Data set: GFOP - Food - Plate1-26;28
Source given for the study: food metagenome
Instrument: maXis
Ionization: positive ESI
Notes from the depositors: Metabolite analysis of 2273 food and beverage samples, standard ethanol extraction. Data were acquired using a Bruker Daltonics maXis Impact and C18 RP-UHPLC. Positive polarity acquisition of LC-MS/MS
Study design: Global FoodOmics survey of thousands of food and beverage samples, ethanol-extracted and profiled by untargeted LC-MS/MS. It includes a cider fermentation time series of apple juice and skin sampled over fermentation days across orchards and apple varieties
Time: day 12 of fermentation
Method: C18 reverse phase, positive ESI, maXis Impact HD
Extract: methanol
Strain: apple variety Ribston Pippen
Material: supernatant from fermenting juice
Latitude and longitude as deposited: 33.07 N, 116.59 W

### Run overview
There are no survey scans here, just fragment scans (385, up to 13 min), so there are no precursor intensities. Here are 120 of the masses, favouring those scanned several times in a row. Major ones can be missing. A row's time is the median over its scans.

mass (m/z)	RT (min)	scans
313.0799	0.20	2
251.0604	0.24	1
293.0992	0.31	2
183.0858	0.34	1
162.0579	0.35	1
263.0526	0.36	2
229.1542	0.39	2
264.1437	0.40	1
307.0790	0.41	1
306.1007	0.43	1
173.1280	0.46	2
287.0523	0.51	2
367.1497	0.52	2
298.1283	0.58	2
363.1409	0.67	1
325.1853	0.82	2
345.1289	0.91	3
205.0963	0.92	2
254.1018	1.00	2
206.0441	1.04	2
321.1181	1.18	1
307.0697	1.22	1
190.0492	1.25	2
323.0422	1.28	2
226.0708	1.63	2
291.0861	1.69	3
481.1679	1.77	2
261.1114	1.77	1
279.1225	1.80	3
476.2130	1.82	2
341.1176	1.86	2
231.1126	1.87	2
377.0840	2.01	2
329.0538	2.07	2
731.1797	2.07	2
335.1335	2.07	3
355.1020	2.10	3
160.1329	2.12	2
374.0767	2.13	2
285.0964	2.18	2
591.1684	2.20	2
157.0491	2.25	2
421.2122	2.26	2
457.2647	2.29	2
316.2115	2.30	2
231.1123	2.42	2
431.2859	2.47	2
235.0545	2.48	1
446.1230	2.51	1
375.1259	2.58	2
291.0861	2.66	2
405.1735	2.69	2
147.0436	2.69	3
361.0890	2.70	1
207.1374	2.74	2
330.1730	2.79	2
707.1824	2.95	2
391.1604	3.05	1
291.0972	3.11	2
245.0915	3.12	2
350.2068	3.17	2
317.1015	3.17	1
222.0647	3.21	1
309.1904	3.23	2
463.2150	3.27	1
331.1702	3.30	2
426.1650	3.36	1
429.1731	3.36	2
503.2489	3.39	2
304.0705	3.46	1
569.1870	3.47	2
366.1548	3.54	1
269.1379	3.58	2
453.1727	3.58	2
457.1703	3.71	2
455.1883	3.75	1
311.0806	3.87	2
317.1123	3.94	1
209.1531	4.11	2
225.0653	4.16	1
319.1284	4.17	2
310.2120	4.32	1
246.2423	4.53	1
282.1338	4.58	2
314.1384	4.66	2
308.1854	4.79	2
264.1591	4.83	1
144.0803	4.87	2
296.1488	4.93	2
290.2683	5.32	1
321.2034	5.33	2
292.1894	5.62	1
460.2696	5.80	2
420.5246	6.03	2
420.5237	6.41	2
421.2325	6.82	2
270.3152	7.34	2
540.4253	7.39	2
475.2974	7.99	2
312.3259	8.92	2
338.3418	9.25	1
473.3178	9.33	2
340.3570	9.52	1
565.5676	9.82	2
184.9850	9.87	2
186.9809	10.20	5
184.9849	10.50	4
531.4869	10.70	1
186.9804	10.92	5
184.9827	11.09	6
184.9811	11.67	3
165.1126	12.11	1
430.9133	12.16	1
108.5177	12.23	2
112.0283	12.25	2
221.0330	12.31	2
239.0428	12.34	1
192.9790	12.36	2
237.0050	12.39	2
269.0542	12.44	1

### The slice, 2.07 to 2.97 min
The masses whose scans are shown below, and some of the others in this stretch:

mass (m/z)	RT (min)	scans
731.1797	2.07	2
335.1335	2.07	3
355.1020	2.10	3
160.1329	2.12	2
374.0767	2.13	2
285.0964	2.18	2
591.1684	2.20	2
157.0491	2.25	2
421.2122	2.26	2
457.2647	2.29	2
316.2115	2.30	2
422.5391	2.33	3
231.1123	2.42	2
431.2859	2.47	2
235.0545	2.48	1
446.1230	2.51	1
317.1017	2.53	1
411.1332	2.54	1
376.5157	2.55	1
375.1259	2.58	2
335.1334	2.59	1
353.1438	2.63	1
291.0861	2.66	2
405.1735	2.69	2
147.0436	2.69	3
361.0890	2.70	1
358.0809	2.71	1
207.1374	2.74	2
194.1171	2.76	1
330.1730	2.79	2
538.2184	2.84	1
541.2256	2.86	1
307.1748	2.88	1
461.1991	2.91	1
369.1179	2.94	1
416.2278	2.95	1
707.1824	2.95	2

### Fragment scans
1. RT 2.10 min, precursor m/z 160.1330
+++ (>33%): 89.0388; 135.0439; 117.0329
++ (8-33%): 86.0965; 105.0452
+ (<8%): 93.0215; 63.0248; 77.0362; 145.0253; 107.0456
Tentative composition C8H18NO2+. Much of the strong signal is not assigned to this ion.

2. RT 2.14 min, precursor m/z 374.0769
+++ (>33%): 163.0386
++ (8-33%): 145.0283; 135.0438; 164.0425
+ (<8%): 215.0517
Formula: undetermined. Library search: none.

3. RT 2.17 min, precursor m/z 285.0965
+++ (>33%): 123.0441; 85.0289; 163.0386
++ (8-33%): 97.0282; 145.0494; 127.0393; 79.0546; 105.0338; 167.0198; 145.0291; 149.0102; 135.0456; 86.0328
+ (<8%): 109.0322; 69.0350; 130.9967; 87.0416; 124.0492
[M+H]+ of C13H16O7; probably Benzoyl-beta-D-glucoside, O=C(OC1OC(CO)C(O)C(O)C1O)c1ccccc1 or a near isomer.
Assigned peaks:
- 79.0546 = C6H7+
- 85.0289 = C4H5O2+
- 97.0282 = C5H5O2+
- 105.0338 = C7H5O+
- 123.0441 = C7H7O2+
- 127.0393 = C6H7O3+
- 130.9967 = C4H3O5+
- 145.0494 = C6H9O4+
- 163.0386 = C9H7O3+

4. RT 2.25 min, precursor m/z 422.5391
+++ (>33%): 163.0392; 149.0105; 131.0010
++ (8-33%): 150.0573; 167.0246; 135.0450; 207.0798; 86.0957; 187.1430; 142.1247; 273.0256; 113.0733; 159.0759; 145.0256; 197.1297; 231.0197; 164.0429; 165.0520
Small ions: 159.0759 C6H11N2O3+, 86.0957 C5H12N+. Formula: undetermined. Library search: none.

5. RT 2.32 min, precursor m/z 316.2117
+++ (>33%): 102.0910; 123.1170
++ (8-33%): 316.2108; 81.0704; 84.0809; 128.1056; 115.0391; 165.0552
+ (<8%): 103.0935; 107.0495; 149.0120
C16H30NO5+; most likely C16H29NO5 as [M+H]+. No structure assigned.
Assigned peaks:
- 81.0704 = C6H9+
- 84.0809 = C5H10N+
- 102.0910 = C5H12NO+
- 107.0495 = C7H7O+
- 115.0391 = C5H7O3+
- 123.1170 = C9H15+
- 316.2108 = precursor
Possible structures for C16H29NO5 [M+H]+ (probability):
- COC(=O)CCC(=O)OCCN1C(C)(C)CC(O)CC1(C)C (0.11)
- CC1(C)CC(OC(=O)CCCC(=O)O)CC(C)(C)N1CCO (in silico) (0.03)
- COC(=O)CCC(=O)OC1CC(C)(C)N(CCO)C(C)(C)C1 (in silico) (0.03)
- none of these (0.83)

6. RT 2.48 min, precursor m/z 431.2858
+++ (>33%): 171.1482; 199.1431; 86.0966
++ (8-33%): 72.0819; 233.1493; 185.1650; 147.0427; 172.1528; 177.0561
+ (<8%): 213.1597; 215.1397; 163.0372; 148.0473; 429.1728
C20H39N4O6+; most likely C20H38N4O6 as [M+H]+. No structure assigned.
Assigned peaks:
- 86.0966 = C5H12N+
- 171.1482 = C9H19N2O+
- 177.0561 = C13H7N+•
- 185.1650 = C10H21N2O+
- 199.1431 = C10H19N2O2+
- 213.1597 = C11H21N2O2+
- 233.1493 = C10H21N2O4+
Possible structures for C20H38N4O6 [M+H]+ (probability):
- CC(C)CC(NC(=O)C(NC(=O)C(N)C(C)C)C(C)C)C(=O)NC(C(=O)O)C(C)O (in silico) (0.08)
- CCC(C)C(NC(=O)C(NC(=O)C(N)C(C)C)C(C)C)C(=O)NC(C(=O)O)C(C)O (in silico) (0.05)
- none of these (0.87)

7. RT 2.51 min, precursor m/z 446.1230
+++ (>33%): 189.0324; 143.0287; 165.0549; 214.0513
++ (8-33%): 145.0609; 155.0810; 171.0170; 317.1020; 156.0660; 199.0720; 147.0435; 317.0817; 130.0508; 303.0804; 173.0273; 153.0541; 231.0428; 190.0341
Mass differences fit C5H7NO3 to 317.0817. Formula: undetermined. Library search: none.

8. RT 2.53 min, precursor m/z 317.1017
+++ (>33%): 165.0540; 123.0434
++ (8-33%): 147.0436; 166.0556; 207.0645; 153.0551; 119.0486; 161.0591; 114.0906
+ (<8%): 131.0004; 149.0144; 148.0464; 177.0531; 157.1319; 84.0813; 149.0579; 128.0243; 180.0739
Tentative composition C17H17O6+. This spectrum alone may not be enough to confirm it.
Assigned peaks:
- 119.0486 = C8H7O+
- 123.0434 = C7H7O2+
- 147.0436 = C9H7O2+
- 153.0551 = C8H9O3+
- 161.0591 = C10H9O2+
- 165.0540 = C9H9O3+
- 207.0645 = C11H11O4+

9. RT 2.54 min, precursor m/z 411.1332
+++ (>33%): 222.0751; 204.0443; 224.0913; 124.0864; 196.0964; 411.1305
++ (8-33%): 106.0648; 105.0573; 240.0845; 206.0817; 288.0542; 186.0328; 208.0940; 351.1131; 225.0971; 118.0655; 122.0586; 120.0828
C17H23N4O6S+; most likely C17H22N4O6S as [M+H]+. No structure assigned.
Assigned peaks:
- 105.0573 = C7H7N+•
- 106.0648 = C7H8N+
- 118.0655 = C8H8N+
- 122.0586 = C5H6N4+•
- 124.0864 = C6H10N3+
- 196.0964 = C10H14NO3+
- 206.0817 = C11H12NO3+
- 222.0751 = C11H12NO4+
- 224.0913 = C11H14NO4+
- 288.0542 = C11H14NO6S+
- 411.1305 = precursor
Possible structures for C17H22N4O6S [M+H]+ (probability):
- Cc1cc(C)nc(NS(=O)(=O)c2ccc(NCC(=O)C(O)C(O)CO)cc2)n1 (in silico) (0.11)
- none of these (0.89)

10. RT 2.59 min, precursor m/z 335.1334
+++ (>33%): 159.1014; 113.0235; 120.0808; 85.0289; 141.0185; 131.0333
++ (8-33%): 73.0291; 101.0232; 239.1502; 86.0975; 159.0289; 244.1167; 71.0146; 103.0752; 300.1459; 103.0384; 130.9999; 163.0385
Mass differences fit C6H8O6 to 159.1014. Small ions: 159.1014 C8H15O3+, 141.0185 C6H5O4+, 120.0808 C8H10N+, 113.0235 C5H5O3+, 103.0752 C5H11O2+, 103.0384 C4H7O3+, 101.0232 C4H5O3+, 85.0289 C4H5O2+. Formula: undetermined. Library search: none.

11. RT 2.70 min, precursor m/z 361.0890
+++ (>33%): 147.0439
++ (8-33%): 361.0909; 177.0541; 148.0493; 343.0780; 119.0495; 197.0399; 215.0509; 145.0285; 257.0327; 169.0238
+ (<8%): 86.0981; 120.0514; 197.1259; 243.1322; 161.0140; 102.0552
Likely O=C(C=Cc1ccc(O)cc1)OC1CC(O)(C(=O)O)CC(O)C1O (C16H18O8, [M+Na]+).
Assigned peaks:
- 119.0495 = C8H7O+
- 145.0285 = C9H5O2+
- 147.0439 = C9H7O2+ coumaroyl acylium
- 177.0541 = C10H9O3+
- 215.0509 = C7H12NaO6+
- 343.0780 = C16H16NaO7+ (loss of H2O)
- 361.0909 = precursor
Possible structures for C16H18O8 [M+Na]+ (probability):
- O=C(C=Cc1ccc(O)cc1)OC1CC(O)(C(=O)O)CC(O)C1O (0.71)
- 4-P-Coumaroylquinic acid, O=C(C=Cc1ccc(O)cc1)OC1C(O)CC(O)(C(=O)O)CC1O (0.04)
- none of these (0.25)

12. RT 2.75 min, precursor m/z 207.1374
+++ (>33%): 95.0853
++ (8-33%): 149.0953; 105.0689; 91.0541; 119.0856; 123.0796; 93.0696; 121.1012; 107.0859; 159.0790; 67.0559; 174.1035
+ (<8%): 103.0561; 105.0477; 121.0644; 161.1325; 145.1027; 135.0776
C13H19O2+; most likely C13H18O2 as [M+H]+. No structure assigned.
Assigned peaks:
- 91.0541 = C7H7+
- 93.0696 = C7H9+
- 95.0853 = C7H11+
- 105.0689 = C8H9+
- 107.0859 = C8H11+
- 119.0856 = C9H11+ (loss of C4H8O2)
- 121.0644 = C8H9O+ (loss of C5H10O)
- 121.1012 = C9H13+ (loss of C4H6O2)
- 123.0796 = C8H11O+ (loss of C5H8O)
- 149.0953 = C10H13O+ (loss of C3H6O)
- 161.1325 = C12H17+ (loss of CH2O2)
Possible structures for C13H18O2 [M+H]+ (probability):
- 4-Oxo-b-ionone, CC(=O)C=CC1=C(C)C(=O)CCC1(C)C (0.06)
- 3,5,5-trimethyl-4-[(E)-3-oxobut-1-enyl]cyclohex-3-en-1-one, CC(=O)C=CC1=C(C)CC(=O)CC1(C)C (0.04)
- none of these (0.90)

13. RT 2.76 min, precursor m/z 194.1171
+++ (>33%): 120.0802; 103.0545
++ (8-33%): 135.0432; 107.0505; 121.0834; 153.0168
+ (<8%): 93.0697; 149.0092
[M+H]+ of C11H15NO2; best candidate, uncertain: Ethyl L-phenylalanate, CCOC(=O)C(N)Cc1ccccc1.
Assigned peaks:
- 93.0697 = C7H9+
- 103.0545 = C8H7+ (loss of C3H9NO2)
- 120.0802 = C8H10N+ (loss of C3H6O2)
- 135.0432 = C8H7O2+ (loss of C3H9N)
Possible structures for C11H15NO2 [M+H]+ (probability):
- Ethyl L-phenylalanate, CCOC(=O)C(N)Cc1ccccc1 (0.63)
- none of these (0.37)

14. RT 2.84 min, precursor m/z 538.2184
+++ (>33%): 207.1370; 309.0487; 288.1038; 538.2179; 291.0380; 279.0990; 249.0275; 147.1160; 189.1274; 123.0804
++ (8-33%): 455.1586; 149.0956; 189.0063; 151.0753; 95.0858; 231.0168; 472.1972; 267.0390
Small ions: 147.1160 C11H15+, 123.0804 C8H11O+, 95.0858 C7H11+. Formula: undetermined. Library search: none.

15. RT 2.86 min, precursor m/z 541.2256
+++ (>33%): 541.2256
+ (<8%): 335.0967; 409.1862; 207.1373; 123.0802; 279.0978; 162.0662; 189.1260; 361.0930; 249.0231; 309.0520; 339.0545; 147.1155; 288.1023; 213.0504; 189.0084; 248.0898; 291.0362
C24H38NaO12+; most likely C24H38O12 as [M+Na]+. No structure assigned. This scan alone may not settle the call.
Assigned peaks:
- 123.0802 = C8H11O+
- 147.1155 = C11H15+
- 162.0662 = C10H10O2+•
- 189.1260 = C13H17O+
- 207.1373 = C13H19O2+
- 249.0231 = C8H9O9+
- 335.0967 = C13H19O10+
- 339.0545 = C11H15O12+
- 409.1862 = C21H29O8+
- 541.2256 = precursor
Possible structures for C24H38O12 [M+Na]+ (probability):
- CC(=O)C=CC12OC1(C)CC(OC1OC(COC3OCC(O)(CO)C3O)C(O)C(O)C1O)CC2(C)C (0.15)
- none of these (0.85)

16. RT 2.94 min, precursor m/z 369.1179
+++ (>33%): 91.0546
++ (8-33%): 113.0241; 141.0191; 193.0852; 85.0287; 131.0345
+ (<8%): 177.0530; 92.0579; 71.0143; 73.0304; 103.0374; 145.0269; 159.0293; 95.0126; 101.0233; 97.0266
The ion is C17H21O9+. This scan alone may not settle the call.
Assigned peaks:
- 85.0287 = C4H5O2+
- 91.0546 = C7H7+
- 95.0126 = C5H3O2+
- 101.0233 = C4H5O3+
- 159.0293 = C6H7O5+
- 193.0852 = C11H13O3+

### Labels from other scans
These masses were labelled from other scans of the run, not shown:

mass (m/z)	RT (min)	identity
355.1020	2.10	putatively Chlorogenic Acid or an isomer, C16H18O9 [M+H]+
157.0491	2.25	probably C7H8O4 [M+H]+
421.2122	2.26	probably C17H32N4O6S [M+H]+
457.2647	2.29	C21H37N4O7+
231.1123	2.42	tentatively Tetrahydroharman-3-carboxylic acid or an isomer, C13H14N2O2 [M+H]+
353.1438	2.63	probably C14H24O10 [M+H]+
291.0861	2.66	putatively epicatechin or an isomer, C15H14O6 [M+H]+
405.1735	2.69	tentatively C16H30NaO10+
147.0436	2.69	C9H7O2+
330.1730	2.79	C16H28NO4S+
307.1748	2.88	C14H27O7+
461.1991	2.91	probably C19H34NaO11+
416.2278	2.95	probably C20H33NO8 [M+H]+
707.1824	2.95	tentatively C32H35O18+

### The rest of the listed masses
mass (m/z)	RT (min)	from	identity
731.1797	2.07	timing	probably [2M+Na]+ of the molecule that gives 355.1020 (putatively Chlorogenic Acid or an isomer)
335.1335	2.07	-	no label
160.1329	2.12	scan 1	tentatively C8H18NO2+ (the spectrum may be mixed)
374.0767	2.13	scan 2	no label
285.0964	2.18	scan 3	likely Benzoyl-beta-D-glucoside or an isomer, C13H16O7 [M+H]+
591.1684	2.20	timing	probably [2M+Na]+ of the molecule that gives 285.0964 (likely Benzoyl-beta-D-glucoside or an isomer)
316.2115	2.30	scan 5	probably C16H29NO5 [M+H]+
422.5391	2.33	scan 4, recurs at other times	no label (perhaps background, or a peak's tail)
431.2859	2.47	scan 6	probably C20H38N4O6 [M+H]+
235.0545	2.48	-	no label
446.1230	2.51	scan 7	no label
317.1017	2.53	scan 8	tentatively C17H17O6+
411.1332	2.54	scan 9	probably C17H22N4O6S [M+H]+
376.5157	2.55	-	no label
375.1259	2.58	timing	probably [M+Na]+ of the molecule that gives 353.1438 (C14H24O10)
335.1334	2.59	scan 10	no label
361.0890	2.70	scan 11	likely O=C(C=Cc1ccc(O)cc1)OC1CC(O)(C(=O)O)CC(O)C1O, C16H18O8 [M+Na]+
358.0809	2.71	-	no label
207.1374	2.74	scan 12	probably C13H18O2 [M+H]+
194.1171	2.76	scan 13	tentatively Ethyl L-phenylalanate, C11H15NO2 [M+H]+
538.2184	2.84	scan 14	no label
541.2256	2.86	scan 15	probably C24H38O12 [M+Na]+
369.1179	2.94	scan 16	probably C17H21O9+

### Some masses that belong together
- At 2.10 min, 2 masses probably come from one molecule, putatively Chlorogenic Acid or an isomer (C16H18O9): 355.1020 [M+H]+ and 731.1797 [2M+Na]+.
- At 2.18 min, 2 masses probably come from one molecule, likely Benzoyl-beta-D-glucoside or an isomer (C13H16O7): 285.0964 [M+H]+ and 591.1684 [2M+Na]+.
- At 2.63 min, 2 masses probably come from one molecule, C14H24O10: 353.1438 [M+H]+ and 375.1259 [M+Na]+.